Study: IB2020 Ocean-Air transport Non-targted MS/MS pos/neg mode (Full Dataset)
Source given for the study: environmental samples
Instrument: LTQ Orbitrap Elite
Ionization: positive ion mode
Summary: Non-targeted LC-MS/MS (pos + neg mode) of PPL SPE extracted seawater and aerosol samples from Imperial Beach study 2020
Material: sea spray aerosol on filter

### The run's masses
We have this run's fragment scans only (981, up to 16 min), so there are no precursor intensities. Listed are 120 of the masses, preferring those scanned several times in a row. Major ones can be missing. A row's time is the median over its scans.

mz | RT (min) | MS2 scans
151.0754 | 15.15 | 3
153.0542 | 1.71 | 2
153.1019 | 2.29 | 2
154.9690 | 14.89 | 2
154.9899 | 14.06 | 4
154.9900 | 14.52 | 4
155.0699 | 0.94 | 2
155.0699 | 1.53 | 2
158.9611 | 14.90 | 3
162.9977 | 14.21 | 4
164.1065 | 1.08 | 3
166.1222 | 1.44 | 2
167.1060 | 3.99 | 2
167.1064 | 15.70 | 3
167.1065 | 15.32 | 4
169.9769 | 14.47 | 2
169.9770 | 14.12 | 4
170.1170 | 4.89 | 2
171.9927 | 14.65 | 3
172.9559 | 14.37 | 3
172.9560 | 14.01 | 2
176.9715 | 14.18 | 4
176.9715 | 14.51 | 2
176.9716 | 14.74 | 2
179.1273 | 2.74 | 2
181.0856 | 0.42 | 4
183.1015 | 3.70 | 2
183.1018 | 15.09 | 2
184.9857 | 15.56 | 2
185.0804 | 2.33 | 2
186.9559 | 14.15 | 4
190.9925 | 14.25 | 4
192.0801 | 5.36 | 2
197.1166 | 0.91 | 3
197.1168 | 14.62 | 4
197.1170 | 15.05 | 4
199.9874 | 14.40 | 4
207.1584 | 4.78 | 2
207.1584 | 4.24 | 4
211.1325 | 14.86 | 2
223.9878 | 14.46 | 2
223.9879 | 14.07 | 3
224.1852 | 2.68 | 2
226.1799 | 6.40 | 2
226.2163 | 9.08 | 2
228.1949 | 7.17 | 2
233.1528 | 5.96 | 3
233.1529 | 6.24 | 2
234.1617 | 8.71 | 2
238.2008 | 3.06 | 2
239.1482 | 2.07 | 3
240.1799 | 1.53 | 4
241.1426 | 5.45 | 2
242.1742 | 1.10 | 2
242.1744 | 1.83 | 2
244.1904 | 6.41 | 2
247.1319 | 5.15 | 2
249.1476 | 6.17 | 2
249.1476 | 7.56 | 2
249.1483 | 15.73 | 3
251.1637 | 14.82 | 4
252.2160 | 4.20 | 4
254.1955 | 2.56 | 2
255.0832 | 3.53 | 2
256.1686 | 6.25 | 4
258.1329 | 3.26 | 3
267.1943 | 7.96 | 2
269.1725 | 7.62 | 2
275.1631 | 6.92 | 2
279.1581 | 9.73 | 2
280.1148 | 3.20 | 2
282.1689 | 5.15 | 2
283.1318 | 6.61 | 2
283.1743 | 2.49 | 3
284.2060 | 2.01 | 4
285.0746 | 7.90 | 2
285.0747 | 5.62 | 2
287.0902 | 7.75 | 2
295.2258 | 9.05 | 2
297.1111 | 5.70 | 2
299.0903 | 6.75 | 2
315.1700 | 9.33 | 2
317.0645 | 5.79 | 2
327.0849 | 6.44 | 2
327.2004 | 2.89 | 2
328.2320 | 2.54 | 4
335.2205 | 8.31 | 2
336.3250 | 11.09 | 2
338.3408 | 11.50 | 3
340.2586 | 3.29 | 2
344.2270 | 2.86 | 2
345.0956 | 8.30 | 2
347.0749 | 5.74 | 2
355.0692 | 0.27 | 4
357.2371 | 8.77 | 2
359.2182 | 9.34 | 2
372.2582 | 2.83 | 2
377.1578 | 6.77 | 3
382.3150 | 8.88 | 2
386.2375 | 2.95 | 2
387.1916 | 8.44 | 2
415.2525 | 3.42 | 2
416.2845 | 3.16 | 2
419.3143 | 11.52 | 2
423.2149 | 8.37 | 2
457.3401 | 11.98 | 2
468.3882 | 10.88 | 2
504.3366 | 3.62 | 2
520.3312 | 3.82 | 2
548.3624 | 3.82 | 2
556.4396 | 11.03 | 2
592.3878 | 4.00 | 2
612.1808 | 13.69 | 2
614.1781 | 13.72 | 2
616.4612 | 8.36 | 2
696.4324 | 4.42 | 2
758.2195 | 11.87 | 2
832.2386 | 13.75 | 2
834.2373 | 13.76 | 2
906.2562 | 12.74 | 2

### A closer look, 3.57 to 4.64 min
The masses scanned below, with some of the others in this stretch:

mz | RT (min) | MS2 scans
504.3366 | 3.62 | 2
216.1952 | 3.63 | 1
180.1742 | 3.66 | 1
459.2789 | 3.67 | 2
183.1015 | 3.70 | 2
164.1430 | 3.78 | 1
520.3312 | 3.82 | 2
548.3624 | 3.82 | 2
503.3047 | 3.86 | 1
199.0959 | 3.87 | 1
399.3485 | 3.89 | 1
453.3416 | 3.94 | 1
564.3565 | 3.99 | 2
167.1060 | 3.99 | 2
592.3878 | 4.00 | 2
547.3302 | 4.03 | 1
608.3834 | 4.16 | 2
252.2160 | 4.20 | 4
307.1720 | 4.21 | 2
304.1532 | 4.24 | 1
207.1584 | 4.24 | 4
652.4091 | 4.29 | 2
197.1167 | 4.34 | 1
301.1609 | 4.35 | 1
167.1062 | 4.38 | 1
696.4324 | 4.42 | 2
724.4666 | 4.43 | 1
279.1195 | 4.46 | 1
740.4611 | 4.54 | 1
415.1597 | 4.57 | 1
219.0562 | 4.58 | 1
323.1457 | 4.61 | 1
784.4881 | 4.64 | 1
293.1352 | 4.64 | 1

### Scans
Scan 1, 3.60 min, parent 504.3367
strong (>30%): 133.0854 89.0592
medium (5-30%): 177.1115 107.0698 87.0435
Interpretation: [M+NH4]+ of C22H46O11; best candidate, uncertain: CCOCCOCCOCCOCCOCCOCCOCCOCCOCCOCCO. Class: Organooxygen compounds.
Possible structures for C22H46O11 [M+NH4]+ (probability): CCOCCOCCOCCOCCOCCOCCOCCOCCOCCOCCO (64%); OCCOCCOCCOCCOCCCCOCCOCCOCCOCCOCCO (3%); not listed (33%)
Peak assignments: 177.1115 = C8H17O4+; 133.0854 = C6H13O3+; 107.0698 = C4H11O3+; 89.0592 = C4H9O2+; 87.0435 = C4H7O2+

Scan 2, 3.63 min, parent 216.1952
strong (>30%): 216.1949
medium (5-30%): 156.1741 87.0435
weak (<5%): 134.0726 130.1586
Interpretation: Composition C12H26NO2+; not identified further.
Peak assignments: 216.1949 = precursor; 156.1741 = C10H22N+ loss of C2H4O2; 130.1586 = C8H20N+ loss of C4H6O2; 87.0435 = C4H7O2+ loss of C8H19N

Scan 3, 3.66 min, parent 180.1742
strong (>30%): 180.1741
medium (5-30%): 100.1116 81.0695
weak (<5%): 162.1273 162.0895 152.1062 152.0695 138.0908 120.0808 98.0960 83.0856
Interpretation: Composition C12H22N+; not identified further.
Peak assignments: 180.1741 = precursor; 100.1116 = C6H14N+ loss of C6H8; 98.0960 = C6H12N+ loss of C6H10; 83.0856 = C6H11+ loss of C6H11N; 81.0695 = C6H9+ loss of C6H13N

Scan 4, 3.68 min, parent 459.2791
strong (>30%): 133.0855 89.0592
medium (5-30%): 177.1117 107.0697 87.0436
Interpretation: [M+H]+ of C20H42O11, probably decaethylene glycol, OCCOCCOCCOCCOCCOCCOCCOCCOCCOCCO. Class: Organooxygen compounds.
Possible structures for C20H42O11 [M+H]+ (probability): decaethylene glycol, OCCOCCOCCOCCOCCOCCOCCOCCOCCOCCO (72%); not listed (28%)
Peak assignments: 177.1117 = C8H17O4+; 133.0855 = C6H13O3+; 107.0697 = C4H11O3+; 89.0592 = C4H9O2+; 87.0436 = C4H7O2+

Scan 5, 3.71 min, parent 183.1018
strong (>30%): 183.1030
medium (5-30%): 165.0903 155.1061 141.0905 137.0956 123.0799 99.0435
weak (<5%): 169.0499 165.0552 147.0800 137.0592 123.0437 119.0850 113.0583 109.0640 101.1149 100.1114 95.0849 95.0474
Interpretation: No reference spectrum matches. No confident formula. Precursor loses H2O to 165.0903, CO to 155.1061, C2H2O to 141.0905, CH2O2 to 137.0956. Fragments with one fitting formula: 165.0903 C10H13O2+, 155.1061 C9H15O2+, 141.0905 C8H13O2+, 137.0956 C9H13O+, 137.0592 C8H9O2+, 123.0799 C8H11O+, 123.0437 C7H7O2+, 119.0850 C9H11+, 109.0640 C7H9O+, 99.0435 C5H7O2+, 95.0849 C7H11+.

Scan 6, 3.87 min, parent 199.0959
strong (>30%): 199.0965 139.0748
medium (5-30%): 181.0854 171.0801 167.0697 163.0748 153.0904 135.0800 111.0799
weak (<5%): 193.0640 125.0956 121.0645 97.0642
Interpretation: C10H15O4+; most likely C10H14O4 as [M+H]+. No structure assigned.
Peak assignments: 199.0965 = precursor; 181.0854 = C10H13O3+ loss of H2O; 167.0697 = C9H11O3+ loss of CH4O; 163.0748 = C10H11O2+ loss of 2 H2O; 153.0904 = C9H13O2+ loss of CH2O2; 139.0748 = C8H11O2+ loss of C2H4O2; 135.0800 = C9H11O+ loss of CH2O2 + H2O; 125.0956 = C8H13O+ loss of C2H2O3; 121.0645 = C8H9O+ loss of C2H6O3; 111.0799 = C7H11O+ loss of C3H4O3; 97.0642 = C6H9O+ loss of C4H6O3

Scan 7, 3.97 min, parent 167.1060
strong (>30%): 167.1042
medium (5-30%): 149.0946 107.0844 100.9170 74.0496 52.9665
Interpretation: C10H15O2+; most likely C10H14O2 as [M+H]+. No structure assigned.
Possible structures for C10H14O2 [M+H]+ (probability): 2-methyl-2-[(E)-3-oxobut-1-enyl]cyclopentan-1-one, CC(=O)C=CC1(C)CCCC1=O (12%); methyl (2Z,6Z)-cycloocta-2,6-diene-1-carboxylate, COC(=O)C1C=CCCC=CC1 (6%); not listed (82%)
Peak assignments: 167.1042 = precursor; 149.0946 = C10H13O+ loss of H2O; 107.0844 = C8H11+ loss of C2H4O2

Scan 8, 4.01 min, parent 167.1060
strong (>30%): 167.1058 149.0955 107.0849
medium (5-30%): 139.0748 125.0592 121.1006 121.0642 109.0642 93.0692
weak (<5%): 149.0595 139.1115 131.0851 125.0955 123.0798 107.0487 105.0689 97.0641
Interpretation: Composition C10H15O2+; not identified further.
Peak assignments: 167.1058 = precursor; 149.0955 = C10H13O+ loss of H2O; 139.1115 = C9H15O+ loss of CO; 139.0748 = C8H11O2+ loss of C2H4; 131.0851 = C10H11+ loss of 2 H2O; 125.0955 = C8H13O+ loss of C2H2O; 125.0592 = C7H9O2+ loss of C3H6; 123.0798 = C8H11O+ loss of C2H4O; 121.1006 = C9H13+ loss of CH2O2; 121.0642 = C8H9O+ loss of C2H6O; 109.0642 = C7H9O+ loss of C3H6O; 107.0849 = C8H11+ loss of C2H4O2; 107.0487 = C7H7O+ loss of C3H8O; 105.0689 = C8H9+ loss of C2H6O2; 97.0641 = C6H9O+ loss of C4H6O; 93.0692 = C7H9+ loss of C3H6O2

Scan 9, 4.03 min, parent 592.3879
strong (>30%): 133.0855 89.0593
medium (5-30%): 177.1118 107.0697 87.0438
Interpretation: C26H58NO13+; most likely C26H54O13 as [M+NH4]+. No structure assigned. Class: Organooxygen compounds.
Possible structures for C26H54O13 [M+NH4]+ (probability): CCOCCOCCOCCOCCOCCOCCOCCOCCOCCOCCOCCOCCO (16%); OCCOCCOCCOCCOCCOCCCCOCCOCCOCCOCCOCCOCCO (9%); not listed (75%)
Peak assignments: 177.1118 = C8H17O4+; 133.0855 = C6H13O3+; 107.0697 = C4H11O3+; 89.0593 = C4H9O2+; 87.0438 = C4H7O2+

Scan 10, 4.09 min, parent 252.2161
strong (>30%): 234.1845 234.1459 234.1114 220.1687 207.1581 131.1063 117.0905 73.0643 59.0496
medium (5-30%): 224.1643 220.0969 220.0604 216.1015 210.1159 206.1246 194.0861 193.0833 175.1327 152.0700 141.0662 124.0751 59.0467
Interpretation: C12H30NO4+; most likely C12H26O4 as [M+NH4]+. No structure assigned.

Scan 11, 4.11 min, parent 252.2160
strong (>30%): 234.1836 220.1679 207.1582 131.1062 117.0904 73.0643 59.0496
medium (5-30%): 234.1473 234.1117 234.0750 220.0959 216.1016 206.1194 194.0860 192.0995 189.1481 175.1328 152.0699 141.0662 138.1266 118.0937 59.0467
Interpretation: C12H30NO4+; most likely C12H26O4 as [M+NH4]+. No structure assigned.
Possible structures for C12H26O4 [M+NH4]+ (probability): 1-ethoxy-2-[2-(2-methoxypropoxy)propoxy]propane, CCOCC(C)OCC(C)OCC(C)OC (6%); 2-[2-(2-ethoxypropoxy)propoxy]-1-methoxypropane, CCOC(C)COC(C)COC(C)COC (5%); not listed (89%)
Peak assignments: 207.1582 = C10H23O4+ loss of C2H7N; 189.1481 = C10H21O3+; 175.1328 = C9H19O3+; 131.1062 = C7H15O2+; 117.0904 = C6H13O2+; 73.0643 = C4H9O+; 59.0496 = C3H7O+

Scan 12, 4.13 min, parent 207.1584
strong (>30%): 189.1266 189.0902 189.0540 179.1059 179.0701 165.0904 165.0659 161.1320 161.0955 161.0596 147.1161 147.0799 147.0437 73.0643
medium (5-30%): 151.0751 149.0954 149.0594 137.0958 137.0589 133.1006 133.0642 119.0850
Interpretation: Composition C10H23O4+; not identified further. A better scan would help confirm this.

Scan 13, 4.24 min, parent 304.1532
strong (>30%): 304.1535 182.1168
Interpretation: Putatively Cocaine (C17H21NO4, [M+H]+): COC(=O)C1C(OC(=O)c2ccccc2)CC2CCC1N2C. (Benzenoids / Benzene and substituted derivatives).
Peak assignments: 304.1535 = precursor; 182.1168 = C10H16NO2+ loss of C7H6O2

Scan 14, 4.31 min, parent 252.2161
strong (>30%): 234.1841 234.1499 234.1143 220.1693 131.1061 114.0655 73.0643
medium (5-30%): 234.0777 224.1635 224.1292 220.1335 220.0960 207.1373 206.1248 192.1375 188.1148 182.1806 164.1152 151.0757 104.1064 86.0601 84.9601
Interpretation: Tentative composition C12H30NO4+. A better scan would help confirm this.

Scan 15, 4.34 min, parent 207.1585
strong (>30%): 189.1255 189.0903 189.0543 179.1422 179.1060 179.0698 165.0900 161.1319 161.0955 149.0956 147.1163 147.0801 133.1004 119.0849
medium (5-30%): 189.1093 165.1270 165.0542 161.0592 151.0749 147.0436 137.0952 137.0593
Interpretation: Composition C10H23O4+; not identified further. A better scan would help confirm this.

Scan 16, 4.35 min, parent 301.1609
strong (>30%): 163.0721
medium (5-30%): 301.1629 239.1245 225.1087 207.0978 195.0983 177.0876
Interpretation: C11H21N6O4+; most likely C11H20N6O4 as [M+H]+. No structure assigned.
Possible structures (probability): COCNc1nc(N(CO)COC)nc(N(CO)COC)n1 as [M+H-H2O]+ (18%); COCNc1nc(NC(C)=O)nc(N(COC)COC)n1 as [M+H]+ (7%); COCN(CO)c1nc(NCO)nc(N(COC)COC)n1 as [M+H-H2O]+ (6%); COCNc1nc(N(C)COC)nc(N(C=O)COC)n1 as [M+H]+ (4%); not listed (65%)
Peak assignments: 301.1629 = precursor; 239.1245 = C9H15N6O2+ loss of C2H6O2; 225.1087 = C8H13N6O2+ loss of C3H8O2; 207.0978 = C8H11N6O+; 195.0983 = C7H11N6O+ loss of C4H10O3; 163.0721 = C6H7N6+

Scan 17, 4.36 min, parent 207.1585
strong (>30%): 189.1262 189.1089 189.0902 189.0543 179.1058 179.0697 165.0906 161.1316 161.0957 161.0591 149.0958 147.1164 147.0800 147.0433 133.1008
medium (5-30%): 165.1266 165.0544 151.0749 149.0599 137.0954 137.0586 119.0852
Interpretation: Composition C10H23O4+; not identified further. A better scan would help confirm this.

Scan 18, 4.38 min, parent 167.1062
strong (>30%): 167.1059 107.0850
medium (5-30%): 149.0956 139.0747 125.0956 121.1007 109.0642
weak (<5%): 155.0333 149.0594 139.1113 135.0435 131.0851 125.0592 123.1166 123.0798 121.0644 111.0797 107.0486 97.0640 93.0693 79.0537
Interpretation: Composition C10H15O2+; not identified further.
Peak assignments: 167.1059 = precursor; 149.0956 = C10H13O+ loss of H2O; 139.1113 = C9H15O+ loss of CO; 139.0747 = C8H11O2+ loss of C2H4; 131.0851 = C10H11+ loss of 2 H2O; 125.0956 = C8H13O+ loss of C2H2O; 125.0592 = C7H9O2+ loss of C3H6; 123.1166 = C9H15+ loss of CO2; 123.0798 = C8H11O+ loss of C2H4O; 121.1007 = C9H13+ loss of CH2O2; 121.0644 = C8H9O+ loss of C2H6O; 111.0797 = C7H11O+ loss of C3H4O; 109.0642 = C7H9O+ loss of C3H6O; 107.0850 = C8H11+ loss of C2H4O2; 107.0486 = C7H7O+ loss of C3H8O; 97.0640 = C6H9O+ loss of C4H6O; 93.0693 = C7H9+ loss of C3H6O2; 79.0537 = C6H7+ loss of C4H8O2

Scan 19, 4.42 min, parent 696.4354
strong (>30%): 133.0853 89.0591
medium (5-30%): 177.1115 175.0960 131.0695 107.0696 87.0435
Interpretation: [M+NH4]+ of C30H62O16, probably HO-PEG15-OH, OCCOCCOCCOCCOCCOCCOCCOCCOCCOCCOCCOCCOCCOCCOCCO. Class: Organooxygen compounds.
Possible structures for C30H62O16 [M+NH4]+ (probability): HO-PEG15-OH, OCCOCCOCCOCCOCCOCCOCCOCCOCCOCCOCCOCCOCCOCCOCCO (89%); not listed (11%)
Peak assignments: 177.1115 = C8H17O4+; 175.0960 = C8H15O4+; 133.0853 = C6H13O3+; 131.0695 = C6H11O3+; 107.0696 = C4H11O3+; 89.0591 = C4H9O2+; 87.0435 = C4H7O2+

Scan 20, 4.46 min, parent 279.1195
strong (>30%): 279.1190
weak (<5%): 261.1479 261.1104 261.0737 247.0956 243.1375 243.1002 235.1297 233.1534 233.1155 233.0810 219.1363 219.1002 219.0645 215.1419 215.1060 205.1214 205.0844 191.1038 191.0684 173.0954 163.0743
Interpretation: Tentative composition C13H20NaO5+. A better scan would help confirm this.

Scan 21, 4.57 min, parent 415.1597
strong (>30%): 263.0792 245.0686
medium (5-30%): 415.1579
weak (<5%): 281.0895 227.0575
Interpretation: Likely metal adduct ion.

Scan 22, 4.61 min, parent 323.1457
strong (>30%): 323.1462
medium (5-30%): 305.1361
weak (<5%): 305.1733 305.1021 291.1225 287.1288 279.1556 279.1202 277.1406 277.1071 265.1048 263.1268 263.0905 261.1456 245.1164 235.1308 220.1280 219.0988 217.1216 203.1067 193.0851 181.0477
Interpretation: Tentative composition C15H24NaO6+.
Peak assignments: 323.1462 = precursor; 279.1556 = C14H24NaO4+ loss of CO2; 279.1202 = C13H20NaO5+ loss of C2H4O; 277.1406 = C14H22NaO4+ loss of CH2O2; 263.1268 = C15H19O4+; 261.1456 = C14H22NaO3+ loss of CH2O3; 245.1164 = C15H17O3+; 219.0988 = C11H16NaO3+ loss of C4H8O3; 217.1216 = C14H17O2+; 203.1067 = C13H15O2+; 193.0851 = C11H13O3+

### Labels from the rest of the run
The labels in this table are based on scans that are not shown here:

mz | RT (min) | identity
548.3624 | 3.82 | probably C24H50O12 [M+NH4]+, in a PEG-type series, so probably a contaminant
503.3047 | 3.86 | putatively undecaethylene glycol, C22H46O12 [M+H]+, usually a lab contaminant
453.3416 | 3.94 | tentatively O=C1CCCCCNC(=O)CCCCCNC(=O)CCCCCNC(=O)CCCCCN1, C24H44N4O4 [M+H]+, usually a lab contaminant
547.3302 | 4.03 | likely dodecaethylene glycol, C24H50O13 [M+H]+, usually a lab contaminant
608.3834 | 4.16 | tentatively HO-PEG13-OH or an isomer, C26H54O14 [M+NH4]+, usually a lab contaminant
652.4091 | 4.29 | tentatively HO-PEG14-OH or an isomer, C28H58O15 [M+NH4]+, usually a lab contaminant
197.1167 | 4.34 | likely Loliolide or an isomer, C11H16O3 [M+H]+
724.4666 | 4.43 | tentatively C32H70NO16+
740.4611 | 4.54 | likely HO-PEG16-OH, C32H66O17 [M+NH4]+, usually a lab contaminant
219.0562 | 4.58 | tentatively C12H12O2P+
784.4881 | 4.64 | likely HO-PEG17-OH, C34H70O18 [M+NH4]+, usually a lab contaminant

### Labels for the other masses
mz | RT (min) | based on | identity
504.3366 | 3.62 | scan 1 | tentatively CCOCCOCCOCCOCCOCCOCCOCCOCCOCCOCCO, C22H46O11 [M+NH4]+, usually a lab contaminant
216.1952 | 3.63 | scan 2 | C12H26NO2+
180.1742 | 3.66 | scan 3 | C12H22N+
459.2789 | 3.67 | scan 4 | likely decaethylene glycol, C20H42O11 [M+H]+, usually a lab contaminant
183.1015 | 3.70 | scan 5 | unlabelled
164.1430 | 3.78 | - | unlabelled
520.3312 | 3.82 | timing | probably [M+NH4]+ of the molecule that gives 503.3047 (putatively undecaethylene glycol), usually a lab contaminant
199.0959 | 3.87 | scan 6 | probably C10H14O4 [M+H]+
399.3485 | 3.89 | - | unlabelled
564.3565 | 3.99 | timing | probably [M+NH4]+ of the molecule that gives 547.3302 (likely dodecaethylene glycol), usually a lab contaminant
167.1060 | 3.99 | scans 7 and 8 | probably C10H14O2 [M+H]+
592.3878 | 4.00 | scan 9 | probably C26H54O13 [M+NH4]+, in a PEG-type series, so probably a contaminant
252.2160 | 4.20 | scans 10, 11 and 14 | probably C12H26O4 [M+NH4]+
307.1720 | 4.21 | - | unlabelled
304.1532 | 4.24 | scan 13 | putatively Cocaine, C17H21NO4 [M+H]+
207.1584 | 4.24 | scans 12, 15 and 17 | probably C10H23O4+
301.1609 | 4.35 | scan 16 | probably C11H20N6O4 [M+H]+
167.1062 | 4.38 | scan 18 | C10H15O2+
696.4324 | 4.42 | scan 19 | likely HO-PEG15-OH, C30H62O16 [M+NH4]+, usually a lab contaminant
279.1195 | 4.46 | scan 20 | tentatively C13H20NaO5+
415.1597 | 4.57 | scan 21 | probably a metal adduct ion
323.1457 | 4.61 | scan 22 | tentatively C15H24NaO6+
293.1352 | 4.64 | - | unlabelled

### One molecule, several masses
- At 3.86 min, 2 masses probably come from one molecule, putatively undecaethylene glycol (C22H46O12), usually a lab contaminant: 503.3047 [M+H]+ and 520.3312 [M+NH4]+.
- At 4.03 min, 2 masses probably come from one molecule, likely dodecaethylene glycol (C24H50O13), usually a lab contaminant: 547.3302 [M+H]+ and 564.3565 [M+NH4]+.